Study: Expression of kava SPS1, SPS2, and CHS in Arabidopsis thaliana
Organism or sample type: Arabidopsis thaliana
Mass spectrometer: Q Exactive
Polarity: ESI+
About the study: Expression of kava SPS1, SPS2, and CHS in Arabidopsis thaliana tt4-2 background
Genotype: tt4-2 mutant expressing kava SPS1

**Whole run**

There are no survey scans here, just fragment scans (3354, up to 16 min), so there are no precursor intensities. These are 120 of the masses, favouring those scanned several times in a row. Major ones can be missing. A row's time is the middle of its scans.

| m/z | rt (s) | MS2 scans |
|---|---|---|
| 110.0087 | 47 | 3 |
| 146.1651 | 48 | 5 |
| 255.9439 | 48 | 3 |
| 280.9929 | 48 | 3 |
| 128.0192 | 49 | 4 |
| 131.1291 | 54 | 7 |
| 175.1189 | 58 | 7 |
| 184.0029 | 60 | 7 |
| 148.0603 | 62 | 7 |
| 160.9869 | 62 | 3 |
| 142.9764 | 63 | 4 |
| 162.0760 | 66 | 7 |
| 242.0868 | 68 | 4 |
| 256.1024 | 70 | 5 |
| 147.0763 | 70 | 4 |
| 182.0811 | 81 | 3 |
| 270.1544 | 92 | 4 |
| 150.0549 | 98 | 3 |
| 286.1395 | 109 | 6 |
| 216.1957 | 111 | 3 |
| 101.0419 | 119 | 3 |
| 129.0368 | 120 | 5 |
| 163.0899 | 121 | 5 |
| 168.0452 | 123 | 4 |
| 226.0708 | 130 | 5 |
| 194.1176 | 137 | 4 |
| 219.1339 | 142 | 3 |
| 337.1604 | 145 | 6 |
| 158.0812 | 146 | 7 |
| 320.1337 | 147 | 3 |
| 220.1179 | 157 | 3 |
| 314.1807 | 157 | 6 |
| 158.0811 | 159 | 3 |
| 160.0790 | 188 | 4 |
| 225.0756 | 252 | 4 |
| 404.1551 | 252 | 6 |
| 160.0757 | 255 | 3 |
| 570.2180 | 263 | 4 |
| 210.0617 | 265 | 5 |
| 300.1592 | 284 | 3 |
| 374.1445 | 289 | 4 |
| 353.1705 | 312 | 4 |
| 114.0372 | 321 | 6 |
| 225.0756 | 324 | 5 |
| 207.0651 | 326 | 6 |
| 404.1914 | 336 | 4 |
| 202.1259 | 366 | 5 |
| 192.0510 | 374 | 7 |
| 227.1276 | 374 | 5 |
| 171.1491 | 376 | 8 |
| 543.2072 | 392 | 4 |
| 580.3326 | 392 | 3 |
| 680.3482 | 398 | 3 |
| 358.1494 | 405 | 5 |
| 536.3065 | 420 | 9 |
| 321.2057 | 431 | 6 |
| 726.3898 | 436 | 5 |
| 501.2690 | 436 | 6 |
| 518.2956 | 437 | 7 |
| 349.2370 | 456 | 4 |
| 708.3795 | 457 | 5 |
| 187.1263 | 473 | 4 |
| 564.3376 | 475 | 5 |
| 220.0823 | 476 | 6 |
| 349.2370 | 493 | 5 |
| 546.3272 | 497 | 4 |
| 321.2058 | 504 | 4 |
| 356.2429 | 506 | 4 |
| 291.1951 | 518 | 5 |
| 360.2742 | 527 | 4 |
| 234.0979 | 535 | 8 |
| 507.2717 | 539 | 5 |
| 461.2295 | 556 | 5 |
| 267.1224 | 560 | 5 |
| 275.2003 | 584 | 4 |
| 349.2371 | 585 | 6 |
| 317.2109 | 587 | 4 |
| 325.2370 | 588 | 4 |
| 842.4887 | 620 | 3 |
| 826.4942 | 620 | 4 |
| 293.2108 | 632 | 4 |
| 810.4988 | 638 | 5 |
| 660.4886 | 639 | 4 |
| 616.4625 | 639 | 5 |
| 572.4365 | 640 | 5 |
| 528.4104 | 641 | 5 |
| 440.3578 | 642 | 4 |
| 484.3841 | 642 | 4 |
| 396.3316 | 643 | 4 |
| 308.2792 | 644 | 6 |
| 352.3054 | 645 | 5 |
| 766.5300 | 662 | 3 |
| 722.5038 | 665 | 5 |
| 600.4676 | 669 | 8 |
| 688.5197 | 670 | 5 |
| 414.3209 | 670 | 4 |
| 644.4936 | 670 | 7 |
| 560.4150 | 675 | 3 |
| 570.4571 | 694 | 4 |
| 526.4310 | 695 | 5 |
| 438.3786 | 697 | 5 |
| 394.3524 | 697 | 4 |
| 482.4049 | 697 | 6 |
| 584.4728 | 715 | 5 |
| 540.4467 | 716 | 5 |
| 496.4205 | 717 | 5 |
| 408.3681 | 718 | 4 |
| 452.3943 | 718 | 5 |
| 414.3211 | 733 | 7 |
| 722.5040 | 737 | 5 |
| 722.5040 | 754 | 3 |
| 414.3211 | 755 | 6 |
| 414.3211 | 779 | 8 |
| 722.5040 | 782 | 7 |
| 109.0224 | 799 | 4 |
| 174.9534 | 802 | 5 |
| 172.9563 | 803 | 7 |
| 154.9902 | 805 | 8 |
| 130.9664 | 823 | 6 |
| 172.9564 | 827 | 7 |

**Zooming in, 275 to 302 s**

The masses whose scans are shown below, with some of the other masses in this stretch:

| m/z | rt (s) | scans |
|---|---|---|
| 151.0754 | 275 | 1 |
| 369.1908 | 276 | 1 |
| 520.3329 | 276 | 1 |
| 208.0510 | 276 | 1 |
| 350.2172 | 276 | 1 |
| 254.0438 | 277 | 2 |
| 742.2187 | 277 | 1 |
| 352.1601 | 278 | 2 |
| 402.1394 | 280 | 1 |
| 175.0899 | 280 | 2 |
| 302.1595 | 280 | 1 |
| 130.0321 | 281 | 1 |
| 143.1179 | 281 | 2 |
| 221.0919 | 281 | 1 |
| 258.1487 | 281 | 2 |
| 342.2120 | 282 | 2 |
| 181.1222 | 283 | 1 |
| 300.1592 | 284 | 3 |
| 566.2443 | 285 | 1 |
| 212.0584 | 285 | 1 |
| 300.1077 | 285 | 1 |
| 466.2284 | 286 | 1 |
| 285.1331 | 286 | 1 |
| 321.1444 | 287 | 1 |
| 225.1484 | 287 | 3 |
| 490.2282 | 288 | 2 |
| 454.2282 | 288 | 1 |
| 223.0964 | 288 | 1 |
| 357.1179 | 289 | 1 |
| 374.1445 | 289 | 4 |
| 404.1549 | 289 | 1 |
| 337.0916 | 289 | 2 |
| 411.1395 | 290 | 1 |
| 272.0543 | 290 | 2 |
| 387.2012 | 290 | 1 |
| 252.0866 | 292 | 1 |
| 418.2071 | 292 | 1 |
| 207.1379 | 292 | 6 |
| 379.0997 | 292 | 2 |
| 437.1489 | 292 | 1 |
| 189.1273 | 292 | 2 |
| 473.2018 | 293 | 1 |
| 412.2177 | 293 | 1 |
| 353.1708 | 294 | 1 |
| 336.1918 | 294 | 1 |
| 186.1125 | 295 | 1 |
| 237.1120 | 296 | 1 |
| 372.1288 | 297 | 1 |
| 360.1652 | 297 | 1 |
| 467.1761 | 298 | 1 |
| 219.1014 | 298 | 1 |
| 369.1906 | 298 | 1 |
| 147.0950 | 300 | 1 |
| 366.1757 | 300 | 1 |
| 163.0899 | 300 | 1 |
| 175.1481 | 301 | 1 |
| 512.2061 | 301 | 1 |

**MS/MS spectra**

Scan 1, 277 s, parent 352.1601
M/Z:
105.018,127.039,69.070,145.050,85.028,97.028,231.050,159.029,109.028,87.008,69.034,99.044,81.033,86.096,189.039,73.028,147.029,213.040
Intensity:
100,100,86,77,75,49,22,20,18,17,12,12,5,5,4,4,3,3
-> Likely formula C14H22O9 ([M+NH4]+, ion C14H26NO9+). Confidence 0.99.
Chance of each structure for C14H22O9 [M+NH4]+: CC(C)=CCOC1OC(COC(=O)CC(=O)O)C(O)C(O)C1O (in silico) 0.10; C=CC(C)(C)OC1OC(COC(=O)CC(=O)O)C(O)C(O)C1O (in silico) 0.04; something else 0.86
Annotated peaks: 69.034 C4H5O+; 69.070 C5H9+; 73.028 C3H5O2+; 81.033 C5H5O+; 85.028 C4H5O2+; 87.008 C3H3O3+; 97.028 C5H5O2+; 99.044 C5H7O2+; 105.018 C3H5O4+; 109.028 C6H5O2+; 127.039 C6H7O3+; 145.050 C6H9O4+; 159.029 C6H7O5+; 189.039 C7H9O6+

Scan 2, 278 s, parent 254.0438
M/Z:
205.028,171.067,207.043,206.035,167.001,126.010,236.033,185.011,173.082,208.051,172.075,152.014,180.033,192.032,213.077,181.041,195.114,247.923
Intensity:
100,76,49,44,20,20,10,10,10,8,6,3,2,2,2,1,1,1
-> C9H8ClN5O2, seen as [M+H]+. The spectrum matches Imidacloprid-olefin, O=[N+]([O-])Nc1nccn1Cc1ccc(Cl)nc1 (MSI level 2). No standard was run, so an isomer is possible.
Annotated peaks: 126.010 C6H5ClN+ from *Cc1ccc(Cl)nc1; 171.067 C9H7N4+ (loss of H2ClNO2); 173.082 C9H9N4+ (loss of ClNO2); 180.033 C8H7ClN3+ (loss of CH2N2O2); 236.033 C9H7ClN5O+ (loss of H2O)

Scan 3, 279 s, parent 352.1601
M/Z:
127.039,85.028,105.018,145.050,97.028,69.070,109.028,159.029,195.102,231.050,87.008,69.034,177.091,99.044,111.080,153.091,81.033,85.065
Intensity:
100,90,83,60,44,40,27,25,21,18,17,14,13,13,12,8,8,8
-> Likely formula C14H22O9 ([M+NH4]+, ion C14H26NO9+). Confidence 0.97.
Chance of each structure for C14H22O9 [M+NH4]+: CC(C)=CCOC1OC(COC(=O)CC(=O)O)C(O)C(O)C1O (in silico) 0.10; C=CC(C)(C)OC1OC(COC(=O)CC(=O)O)C(O)C(O)C1O (in silico) 0.04; something else 0.86
Annotated peaks: 69.034 C4H5O+; 69.070 C5H9+; 81.033 C5H5O+; 85.028 C4H5O2+; 85.065 C5H9O+; 87.008 C3H3O3+; 97.028 C5H5O2+; 99.044 C5H7O2+; 105.018 C3H5O4+; 109.028 C6H5O2+; 111.080 C7H11O+; 127.039 C6H7O3+; 145.050 C6H9O4+; 153.091 C9H13O2+; 159.029 C6H7O5+; 177.091 C11H13O2+; 195.102 C11H15O3+

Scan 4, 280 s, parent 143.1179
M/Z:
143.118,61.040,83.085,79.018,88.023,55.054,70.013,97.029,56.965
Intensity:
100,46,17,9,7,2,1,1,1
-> Likely formula C7H14N2O ([M+H]+, ion C7H15N2O+). Confidence 0.95.
Chance of each structure for C7H14N2O [M+H]+: cyclohexylurea, NC(=O)NC1CCCCC1 0.35; N-cyclohexyl-N-methylnitrous amide, CN(N=O)C1CCCCC1 0.04; something else 0.61
Annotated peaks: 55.054 C4H7+ (loss of C3H8N2O); 83.085 C6H11+ (loss of CH4N2O); 143.118 precursor

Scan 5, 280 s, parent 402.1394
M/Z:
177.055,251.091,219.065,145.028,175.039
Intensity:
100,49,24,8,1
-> Likely formula C17H20O10 ([M+NH4]+, ion C17H24NO10+). Confidence 0.89. Likely class: Cinnamic acids and derivatives.
Annotated peaks: 145.028 C9H5O2+; 177.055 C10H9O3+; 219.065 C12H11O4+; 251.091 C13H15O5+

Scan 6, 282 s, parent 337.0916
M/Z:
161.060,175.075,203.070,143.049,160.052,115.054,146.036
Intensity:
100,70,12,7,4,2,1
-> The ion is C16H17O8+. Confidence 0.99.
Annotated peaks: 143.049 C10H7O+; 161.060 C10H9O2+; 175.075 C11H11O2+; 203.070 C12H11O3+

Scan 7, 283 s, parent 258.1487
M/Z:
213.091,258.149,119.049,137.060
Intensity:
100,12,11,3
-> The ion is C16H20NO2+. Confidence 1.00. Likely class: Benzene and substituted derivatives.
Annotated peaks: 119.049 C8H7O+; 213.091 C14H13O2+ (loss of C2H7N); 258.149 precursor

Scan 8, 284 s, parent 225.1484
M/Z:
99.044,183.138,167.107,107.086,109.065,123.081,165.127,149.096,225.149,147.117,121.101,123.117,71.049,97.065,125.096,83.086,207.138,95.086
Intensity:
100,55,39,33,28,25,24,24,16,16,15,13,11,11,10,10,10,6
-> The ion is C13H21O3+. Confidence 1.00.
Annotated peaks: 71.049 C4H7O+; 83.086 C6H11+; 95.086 C7H11+; 97.065 C6H9O+; 99.044 C5H7O2+; 107.086 C8H11+; 109.065 C7H9O+; 121.101 C9H13+; 123.081 C8H11O+; 123.117 C9H15+; 125.096 C8H13O+; 147.117 C11H15+ (loss of C2H6O3); 149.096 C10H13O+ (loss of C3H8O2); 165.127 C11H17O+ (loss of C2H4O2); 167.107 C10H15O2+ (loss of C3H6O); 183.138 C11H19O2+ (loss of C2H2O); 207.138 C13H19O2+ (loss of H2O); 225.149 precursor

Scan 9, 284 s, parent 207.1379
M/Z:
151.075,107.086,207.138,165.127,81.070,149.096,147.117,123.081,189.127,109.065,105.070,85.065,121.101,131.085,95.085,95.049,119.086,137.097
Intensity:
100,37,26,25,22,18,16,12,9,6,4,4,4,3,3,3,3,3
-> The ion is C13H19O2+. Confidence 1.00.
Annotated peaks: 81.070 C6H9+; 85.065 C5H9O+; 105.070 C8H9+; 107.086 C8H11+; 109.065 C7H9O+ (loss of C6H10O); 123.081 C8H11O+ (loss of C5H8O); 147.117 C11H15+ (loss of C2H4O2); 149.096 C10H13O+ (loss of C3H6O); 151.075 C9H11O2+ (loss of C4H8); 165.127 C11H17O+ (loss of C2H2O); 189.127 C13H17O+ (loss of H2O); 207.138 precursor

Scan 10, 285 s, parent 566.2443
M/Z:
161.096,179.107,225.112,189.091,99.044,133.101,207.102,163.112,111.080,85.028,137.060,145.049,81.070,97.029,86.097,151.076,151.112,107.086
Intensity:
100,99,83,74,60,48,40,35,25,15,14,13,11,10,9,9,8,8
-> The ion is C24H40NO14+. Confidence 0.99.
Annotated peaks: 81.070 C6H9+; 85.028 C4H5O2+; 97.029 C5H5O2+; 99.044 C5H7O2+; 107.086 C8H11+; 111.080 C7H11O+; 133.101 C10H13+; 137.060 C8H9O2+; 145.049 C6H9O4+; 151.076 C9H11O2+; 151.112 C10H15O+; 161.096 C11H13O+; 163.112 C11H15O+; 179.107 C11H15O2+; 189.091 C12H13O2+; 207.102 C12H15O3+; 225.112 C12H17O4+

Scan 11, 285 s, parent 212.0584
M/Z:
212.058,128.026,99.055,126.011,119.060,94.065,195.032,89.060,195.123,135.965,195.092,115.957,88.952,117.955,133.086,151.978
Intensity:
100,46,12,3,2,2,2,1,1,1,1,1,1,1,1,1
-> Best formula C9H10ClN3O as [M+H]+; not identified further.
Annotated peaks: 94.065 C6H8N+; 99.055 C4H7N2O+; 119.060 C7H7N2+ (loss of C2H4ClNO); 126.011 C6H5ClN+ (loss of C3H6N2O); 128.026 C6H7ClN+ (loss of C3H4N2O); 195.032 C9H8ClN2O+ (loss of NH3); 212.058 precursor

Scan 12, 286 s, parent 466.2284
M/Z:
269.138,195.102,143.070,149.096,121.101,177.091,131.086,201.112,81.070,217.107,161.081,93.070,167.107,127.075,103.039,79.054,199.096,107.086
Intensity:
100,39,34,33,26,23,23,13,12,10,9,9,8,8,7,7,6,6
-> Likely formula C20H32O11 ([M+NH4]+, ion C20H36NO11+). Confidence 0.97.
Annotated peaks: 79.054 C6H7+; 81.070 C6H9+; 93.070 C7H9+; 103.039 C4H7O3+; 107.086 C8H11+; 121.101 C9H13+; 127.075 C7H11O2+; 131.086 C10H11+; 143.070 C7H11O3+; 149.096 C10H13O+; 161.081 C7H13O4+; 167.107 C10H15O2+; 177.091 C11H13O2+; 195.102 C11H15O3+; 199.096 C10H15O4+; 201.112 C10H17O4+; 217.107 C10H17O5+; 269.138 C14H21O5+

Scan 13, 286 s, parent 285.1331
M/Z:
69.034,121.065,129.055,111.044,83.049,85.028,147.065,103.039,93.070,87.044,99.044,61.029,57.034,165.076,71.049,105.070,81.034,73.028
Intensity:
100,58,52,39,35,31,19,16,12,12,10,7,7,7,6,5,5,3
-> Likely formula C14H20O6 ([M+H]+, ion C14H21O6+). Confidence 0.99.
Chance of each structure for C14H20O6 [M+H]+: Cc1ccc(C2OCC(O)C(C(O)C(O)CO)O2)cc1 0.06; Cc1ccc(C2OC(CO)C(O)C(C(O)CO)O2)cc1 0.06; OCC(O)C1OCc2ccccc2COC1C(O)CO 0.06; something else 0.82
Annotated peaks: 57.034 C3H5O+; 61.029 C2H5O2+; 69.034 C4H5O+; 71.049 C4H7O+; 81.034 C5H5O+; 83.049 C5H7O+; 85.028 C4H5O2+; 87.044 C4H7O2+; 93.070 C7H9+; 99.044 C5H7O2+; 103.039 C4H7O3+; 105.070 C8H9+; 111.044 C6H7O2+; 121.065 C8H9O+; 129.055 C6H9O3+; 147.065 C6H11O4+; 165.076 C6H13O5+

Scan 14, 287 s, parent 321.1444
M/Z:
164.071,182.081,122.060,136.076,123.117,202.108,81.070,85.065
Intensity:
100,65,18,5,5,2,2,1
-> The ion is C16H21N2O5+. Confidence 0.98.
Annotated peaks: 122.060 C7H8NO+; 123.117 C9H15+; 136.076 C8H10NO+; 164.071 C9H10NO2+; 182.081 C9H12NO3+

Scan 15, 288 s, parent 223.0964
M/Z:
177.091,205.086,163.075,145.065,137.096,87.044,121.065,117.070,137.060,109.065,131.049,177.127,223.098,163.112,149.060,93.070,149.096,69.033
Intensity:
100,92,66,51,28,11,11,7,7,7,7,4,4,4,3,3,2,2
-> The ion is C12H15O4+. Confidence 1.00.
Annotated peaks: 87.044 C4H7O2+; 109.065 C7H9O+; 117.070 C9H9+; 121.065 C8H9O+; 131.049 C9H7O+ (loss of C3H8O3); 137.060 C8H9O2+ (loss of C4H6O2); 137.096 C9H13O+ (loss of C3H2O3); 145.065 C10H9O+ (loss of C2H6O3); 163.075 C10H11O2+ (loss of C2H4O2); 177.091 C11H13O2+ (loss of CH2O2); 205.086 C12H13O3+ (loss of H2O); 223.098 precursor

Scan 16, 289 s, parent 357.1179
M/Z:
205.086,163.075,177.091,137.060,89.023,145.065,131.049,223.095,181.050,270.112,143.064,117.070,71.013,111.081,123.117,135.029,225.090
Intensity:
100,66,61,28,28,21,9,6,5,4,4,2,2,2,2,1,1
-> Likely formula C16H20O9 ([M+H]+, ion C16H21O9+). Confidence 0.98.
Annotated peaks: 89.023 C3H5O3+; 131.049 C9H7O+; 137.060 C8H9O2+; 145.065 C10H9O+; 163.075 C10H11O2+; 177.091 C11H13O2+; 181.050 C9H9O4+; 205.086 C12H13O3+

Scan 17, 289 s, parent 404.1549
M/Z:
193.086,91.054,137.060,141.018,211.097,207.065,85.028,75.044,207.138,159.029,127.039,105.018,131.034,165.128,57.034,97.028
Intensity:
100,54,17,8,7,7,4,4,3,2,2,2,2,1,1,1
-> Likely formula C17H22O10 ([M+NH4]+, ion C17H26NO10+). Confidence 0.98. Likely class: Organooxygen compounds.
Chance of each structure for C17H22O10 [M+NH4]+: O=C(Cc1ccccc1)OCC(CO)OC1OC(C(=O)O)C(O)C(O)C1O (in silico) 0.07; O=C(Cc1ccccc1)OCC(O)COC1OC(C(=O)O)C(O)C(O)C1O (in silico) 0.04; something else 0.89
Annotated peaks: 85.028 C4H5O2+; 91.054 C7H7+; 137.060 C8H9O2+; 141.018 C6H5O4+; 193.086 C11H13O3+; 207.065 C11H11O4+; 211.097 C11H15O4+

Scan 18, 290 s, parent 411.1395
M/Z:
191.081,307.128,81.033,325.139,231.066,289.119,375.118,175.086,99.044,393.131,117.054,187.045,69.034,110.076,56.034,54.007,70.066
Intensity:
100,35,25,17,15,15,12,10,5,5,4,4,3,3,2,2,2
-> Likely formula C18H22N2O9 ([M+H]+, ion C18H23N2O9+). Confidence 0.97. Likely class: Diazanaphthalenes.
Chance of each structure for C18H22N2O9 [M+H]+: Cc1cc2[nH]c(=O)c(=O)n(CC(O)C(O)C(O)COC(=O)CC(=O)O)c2cc1C (in silico) 0.19; something else 0.81
Annotated peaks: 81.033 C5H5O+; 99.044 C5H7O2+; 175.086 C10H11N2O+; 191.081 C10H11N2O2+; 231.066 C13H11O4+; 289.119 C15H17N2O4+; 307.128 C15H19N2O5+; 325.139 C15H21N2O6+ (loss of C3H2O3); 375.118 C18H19N2O7+ (loss of 2 H2O)

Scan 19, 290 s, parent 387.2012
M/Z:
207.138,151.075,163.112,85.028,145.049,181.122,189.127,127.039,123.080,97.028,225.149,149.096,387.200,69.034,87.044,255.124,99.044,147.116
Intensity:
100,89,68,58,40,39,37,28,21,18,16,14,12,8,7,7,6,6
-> The ion is C19H31O8+. Confidence 0.98.
Annotated peaks: 69.034 C4H5O+; 85.028 C4H5O2+; 87.044 C4H7O2+; 97.028 C5H5O2+; 99.044 C5H7O2+; 123.080 C8H11O+; 127.039 C6H7O3+; 145.049 C6H9O4+; 147.116 C11H15+; 149.096 C10H13O+; 151.075 C9H11O2+; 163.112 C11H15O+; 181.122 C11H17O2+; 189.127 C13H17O+; 207.138 C13H19O2+; 225.149 C13H21O3+; 255.124 C13H19O5+; 387.200 precursor

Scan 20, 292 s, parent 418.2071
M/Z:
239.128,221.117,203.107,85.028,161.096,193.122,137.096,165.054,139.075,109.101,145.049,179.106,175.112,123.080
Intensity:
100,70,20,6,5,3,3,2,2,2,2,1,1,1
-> Likely formula C19H28O9 ([M+NH4]+, ion C19H32NO9+). Confidence 0.99.
Chance of each structure for C19H28O9 [M+NH4]+: CC(=O)C=CC12OC1(C)C(=O)C(OC1OC(CO)C(O)C(O)C1O)CC2(C)C 0.21; Hexose +, CC1=CC(=O)CC(C)(C)C1(O)C=CC(=O)COC1OC(CO)C(O)C(O)C1O 0.08; CC(=O)C=CC12OC1(C)C(OC1OC(CO)C(O)C(O)C1O)C(=O)CC2(C)C (in silico) 0.06; something else 0.65
Annotated peaks: 85.028 C4H5O2+; 161.096 C11H13O+; 203.107 C13H15O2+; 221.117 C13H17O3+; 239.128 C13H19O4+

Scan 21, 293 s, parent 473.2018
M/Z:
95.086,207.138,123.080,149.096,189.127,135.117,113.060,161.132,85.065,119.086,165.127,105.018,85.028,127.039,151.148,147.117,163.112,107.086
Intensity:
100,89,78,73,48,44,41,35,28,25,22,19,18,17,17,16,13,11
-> The ion is C22H33O11+. Confidence 0.99.
Annotated peaks: 85.028 C4H5O2+; 85.065 C5H9O+; 95.086 C7H11+; 105.018 C3H5O4+; 107.086 C8H11+; 113.060 C6H9O2+; 119.086 C9H11+; 123.080 C8H11O+; 127.039 C6H7O3+; 135.117 C10H15+; 147.117 C11H15+; 149.096 C10H13O+; 151.148 C11H19+; 161.132 C12H17+; 163.112 C11H15O+; 165.127 C11H17O+; 189.127 C13H17O+; 207.138 C13H19O2+

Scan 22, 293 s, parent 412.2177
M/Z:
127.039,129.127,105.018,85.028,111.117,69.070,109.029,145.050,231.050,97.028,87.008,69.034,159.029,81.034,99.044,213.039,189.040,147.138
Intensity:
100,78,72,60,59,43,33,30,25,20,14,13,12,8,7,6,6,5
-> Likely formula C17H30O10 ([M+NH4]+, ion C17H34NO10+). Confidence 0.99. Likely class: Fatty Acyls.
Annotated peaks: 69.034 C4H5O+; 69.070 C5H9+; 81.034 C5H5O+; 85.028 C4H5O2+; 87.008 C3H3O3+; 97.028 C5H5O2+; 99.044 C5H7O2+; 105.018 C3H5O4+; 109.029 C6H5O2+; 111.117 C8H15+; 127.039 C6H7O3+; 129.127 C8H17O+; 145.050 C6H9O4+; 147.138 C8H19O2+; 159.029 C6H7O5+; 189.040 C7H9O6+; 213.039 C9H9O6+

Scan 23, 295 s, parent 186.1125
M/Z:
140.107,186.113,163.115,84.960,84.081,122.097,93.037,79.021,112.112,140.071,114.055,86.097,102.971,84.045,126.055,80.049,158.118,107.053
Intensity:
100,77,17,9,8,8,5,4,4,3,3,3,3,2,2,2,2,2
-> Likely formula C9H15NO3 ([M+H]+, ion C9H16NO3+). Confidence 0.90. Likely class: Carboxylic acids and derivatives.
Annotated peaks: 84.081 C5H10N+; 122.097 C8H12N+ (loss of CH2O2 + H2O); 140.107 C8H14NO+ (loss of CH2O2); 186.113 precursor

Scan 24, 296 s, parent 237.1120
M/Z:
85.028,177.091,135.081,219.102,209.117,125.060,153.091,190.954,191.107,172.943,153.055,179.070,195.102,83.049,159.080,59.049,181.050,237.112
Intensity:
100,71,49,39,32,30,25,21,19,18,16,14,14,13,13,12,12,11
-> Likely formula C13H16O4 ([M+H]+, ion C13H17O4+). Confidence 0.79.
Chance of each structure for C13H16O4 [M+H]+: CC1(C)CC(=O)C2=C(C1)OC1OC(=O)CC21C 0.08; CC1(C)CC(=O)C2=C(C1)OC1(C)OC(=O)CC21 0.05; something else 0.87
Annotated peaks: 59.049 C3H7O+; 83.049 C5H7O+; 85.028 C4H5O2+; 125.060 C7H9O2+; 135.081 C9H11O+; 153.055 C8H9O3+ (loss of C5H8O); 153.091 C9H13O2+ (loss of C4H4O2); 159.080 C11H11O+ (loss of C2H6O3); 177.091 C11H13O2+ (loss of C2H4O2); 179.070 C10H11O3+ (loss of C3H6O); 181.050 C9H9O4+ (loss of C4H8); 191.107 C12H15O2+ (loss of CH2O2); 195.102 C11H15O3+ (loss of C2H2O); 209.117 C12H17O3+ (loss of CO); 219.102 C13H15O3+ (loss of H2O); 237.112 precursor

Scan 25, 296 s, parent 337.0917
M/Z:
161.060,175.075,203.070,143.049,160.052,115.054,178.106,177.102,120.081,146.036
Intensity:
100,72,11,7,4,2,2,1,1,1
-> The ion is C16H17O8+. Confidence 0.99.
Annotated peaks: 143.049 C10H7O+; 161.060 C10H9O2+; 175.075 C11H11O2+; 203.070 C12H11O3+

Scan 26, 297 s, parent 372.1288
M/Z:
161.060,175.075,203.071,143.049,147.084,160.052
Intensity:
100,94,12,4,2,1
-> The ion is C16H22NO9+. Confidence 0.97.
Annotated peaks: 143.049 C10H7O+; 161.060 C10H9O2+; 175.075 C11H11O2+; 203.071 C12H11O3+

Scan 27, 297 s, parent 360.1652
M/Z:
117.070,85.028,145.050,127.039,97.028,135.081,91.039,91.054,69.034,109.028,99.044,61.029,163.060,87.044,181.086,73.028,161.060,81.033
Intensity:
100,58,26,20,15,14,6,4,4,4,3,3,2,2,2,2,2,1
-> Likely formula C16H22O8 ([M+NH4]+, ion C16H26NO8+). Confidence 1.00.
Annotated peaks: 69.034 C4H5O+; 85.028 C4H5O2+; 91.039 C3H7O3+; 91.054 C7H7+; 97.028 C5H5O2+; 117.070 C9H9+; 127.039 C6H7O3+; 135.081 C9H11O+; 145.050 C6H9O4+

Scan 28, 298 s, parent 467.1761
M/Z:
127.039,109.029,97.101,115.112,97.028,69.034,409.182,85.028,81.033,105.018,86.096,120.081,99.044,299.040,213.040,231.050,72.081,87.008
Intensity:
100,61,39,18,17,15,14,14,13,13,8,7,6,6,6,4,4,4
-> The ion is C19H31O13+. Confidence 0.96.
Annotated peaks: 69.034 C4H5O+; 81.033 C5H5O+; 85.028 C4H5O2+; 87.008 C3H3O3+; 97.028 C5H5O2+; 97.101 C7H13+; 99.044 C5H7O2+; 105.018 C3H5O4+; 109.029 C6H5O2+; 115.112 C7H15O+; 127.039 C6H7O3+; 213.040 C9H9O6+; 231.050 C9H11O7+

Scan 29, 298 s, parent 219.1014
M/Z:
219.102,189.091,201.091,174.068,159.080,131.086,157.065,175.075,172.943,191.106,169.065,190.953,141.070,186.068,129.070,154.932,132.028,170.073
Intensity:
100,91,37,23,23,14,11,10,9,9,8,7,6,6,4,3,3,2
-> The ion is C13H15O3+. Confidence 1.00.
Annotated peaks: 129.070 C10H9+ (loss of C3H6O3); 131.086 C10H11+ (loss of C3H4O3); 141.070 C11H9+ (loss of C2H6O3); 157.065 C11H9O+ (loss of C2H6O2); 159.080 C11H11O+ (loss of C2H4O2); 169.065 C12H9O+; 174.068 C11H10O2+•; 175.075 C11H11O2+ (loss of C2H4O); 189.091 C12H13O2+ (loss of CH2O); 191.106 C12H15O2+ (loss of CO); 201.091 C13H13O2+ (loss of H2O); 219.102 precursor

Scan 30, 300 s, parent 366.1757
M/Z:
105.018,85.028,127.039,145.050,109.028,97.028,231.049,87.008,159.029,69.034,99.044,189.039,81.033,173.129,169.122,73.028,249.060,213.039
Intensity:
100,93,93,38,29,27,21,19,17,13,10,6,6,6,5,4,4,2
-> Likely formula C15H24O9 ([M+NH4]+, ion C15H28NO9+). Confidence 1.00.
Chance of each structure for C15H24O9 [M+NH4]+: CCC=CCCOC1OC(COC(=O)CC(=O)O)C(O)C(O)C1O 0.43; something else 0.57
Annotated peaks: 69.034 C4H5O+; 73.028 C3H5O2+; 81.033 C5H5O+; 85.028 C4H5O2+; 87.008 C3H3O3+; 97.028 C5H5O2+; 99.044 C5H7O2+; 105.018 C3H5O4+; 109.028 C6H5O2+; 127.039 C6H7O3+; 145.050 C6H9O4+; 159.029 C6H7O5+; 169.122 C10H17O2+; 189.039 C7H9O6+

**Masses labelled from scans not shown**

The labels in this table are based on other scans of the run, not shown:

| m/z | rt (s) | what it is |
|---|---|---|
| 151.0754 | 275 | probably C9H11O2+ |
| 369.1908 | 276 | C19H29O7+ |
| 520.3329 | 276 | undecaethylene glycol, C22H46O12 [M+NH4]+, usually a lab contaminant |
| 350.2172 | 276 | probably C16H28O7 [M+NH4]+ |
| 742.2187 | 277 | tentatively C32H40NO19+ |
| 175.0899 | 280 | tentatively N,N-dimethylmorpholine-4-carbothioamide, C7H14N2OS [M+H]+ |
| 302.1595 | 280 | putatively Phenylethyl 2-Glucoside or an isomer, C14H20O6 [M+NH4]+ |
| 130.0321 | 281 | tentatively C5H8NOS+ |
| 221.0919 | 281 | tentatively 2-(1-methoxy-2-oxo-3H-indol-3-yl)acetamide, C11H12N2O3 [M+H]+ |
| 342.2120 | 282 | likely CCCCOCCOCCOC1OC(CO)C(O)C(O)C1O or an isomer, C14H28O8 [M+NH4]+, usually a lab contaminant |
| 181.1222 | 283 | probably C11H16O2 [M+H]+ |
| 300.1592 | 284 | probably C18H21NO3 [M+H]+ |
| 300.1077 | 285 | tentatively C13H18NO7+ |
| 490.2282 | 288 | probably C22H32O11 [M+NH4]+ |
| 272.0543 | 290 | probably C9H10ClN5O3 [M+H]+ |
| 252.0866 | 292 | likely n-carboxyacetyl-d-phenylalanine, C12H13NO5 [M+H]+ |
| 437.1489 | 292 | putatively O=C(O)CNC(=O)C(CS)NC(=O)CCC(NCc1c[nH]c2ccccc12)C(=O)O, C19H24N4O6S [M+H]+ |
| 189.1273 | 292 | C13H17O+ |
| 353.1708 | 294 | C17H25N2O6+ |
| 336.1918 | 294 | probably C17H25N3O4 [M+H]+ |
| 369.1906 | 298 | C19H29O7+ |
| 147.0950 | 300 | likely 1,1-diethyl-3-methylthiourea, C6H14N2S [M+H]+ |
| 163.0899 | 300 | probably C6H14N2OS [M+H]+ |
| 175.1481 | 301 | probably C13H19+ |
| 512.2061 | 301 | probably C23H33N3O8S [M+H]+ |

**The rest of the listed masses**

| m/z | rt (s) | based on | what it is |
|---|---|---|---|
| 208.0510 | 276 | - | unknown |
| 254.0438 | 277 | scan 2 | putatively Imidacloprid-olefin, C9H8ClN5O2 [M+H]+ |
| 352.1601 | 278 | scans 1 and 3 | probably C14H22O9 [M+NH4]+ |
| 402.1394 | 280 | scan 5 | probably C17H20O10 [M+NH4]+ |
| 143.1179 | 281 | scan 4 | probably C7H14N2O [M+H]+ |
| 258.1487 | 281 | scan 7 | C16H20NO2+ |
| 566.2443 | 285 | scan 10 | C24H40NO14+ |
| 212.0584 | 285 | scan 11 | probably C9H10ClN3O [M+H]+ |
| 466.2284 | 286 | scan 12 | probably C20H32O11 [M+NH4]+ |
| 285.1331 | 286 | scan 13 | probably C14H20O6 [M+H]+ |
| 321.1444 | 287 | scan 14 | C16H21N2O5+ |
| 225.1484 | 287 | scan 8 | C13H21O3+ |
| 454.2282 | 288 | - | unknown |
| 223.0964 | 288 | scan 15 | C12H15O4+ |
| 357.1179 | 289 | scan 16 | probably C16H20O9 [M+H]+ |
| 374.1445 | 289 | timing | probably [M+NH4]+ of the molecule that gives 357.1179 (C16H20O9) |
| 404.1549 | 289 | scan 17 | probably C17H22O10 [M+NH4]+ |
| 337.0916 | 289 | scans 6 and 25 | C16H17O8+ |
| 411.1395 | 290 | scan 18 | probably C18H22N2O9 [M+H]+ |
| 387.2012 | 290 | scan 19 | C19H31O8+ |
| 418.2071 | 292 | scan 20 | probably C19H28O9 [M+NH4]+ |
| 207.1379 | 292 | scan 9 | C13H19O2+ |
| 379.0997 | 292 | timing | probably [M+Na]+ of the molecule that gives 357.1179 (C16H20O9) |
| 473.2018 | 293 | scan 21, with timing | probably [M+H]+ of the molecule that gives 490.2282 (C22H32O11) |
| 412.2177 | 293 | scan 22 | probably C17H30O10 [M+NH4]+ |
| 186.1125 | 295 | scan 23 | probably C9H15NO3 [M+H]+ |
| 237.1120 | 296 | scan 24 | probably C13H16O4 [M+H]+ |
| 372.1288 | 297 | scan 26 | C16H22NO9+ |
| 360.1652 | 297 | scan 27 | probably C16H22O8 [M+NH4]+ |
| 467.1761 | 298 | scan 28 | C19H31O13+ |
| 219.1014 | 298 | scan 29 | C13H15O3+ |
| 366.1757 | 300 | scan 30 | probably C15H24O9 [M+NH4]+ |

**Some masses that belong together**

- At 288 s, 2 masses probably come from one molecule, C22H32O11: 490.2282 [M+NH4]+ and 473.2018 [M+H]+.
- At 289 s, 3 masses probably come from one molecule, C16H20O9: 357.1179 [M+H]+, 379.0997 [M+Na]+ and 374.1445 [M+NH4]+.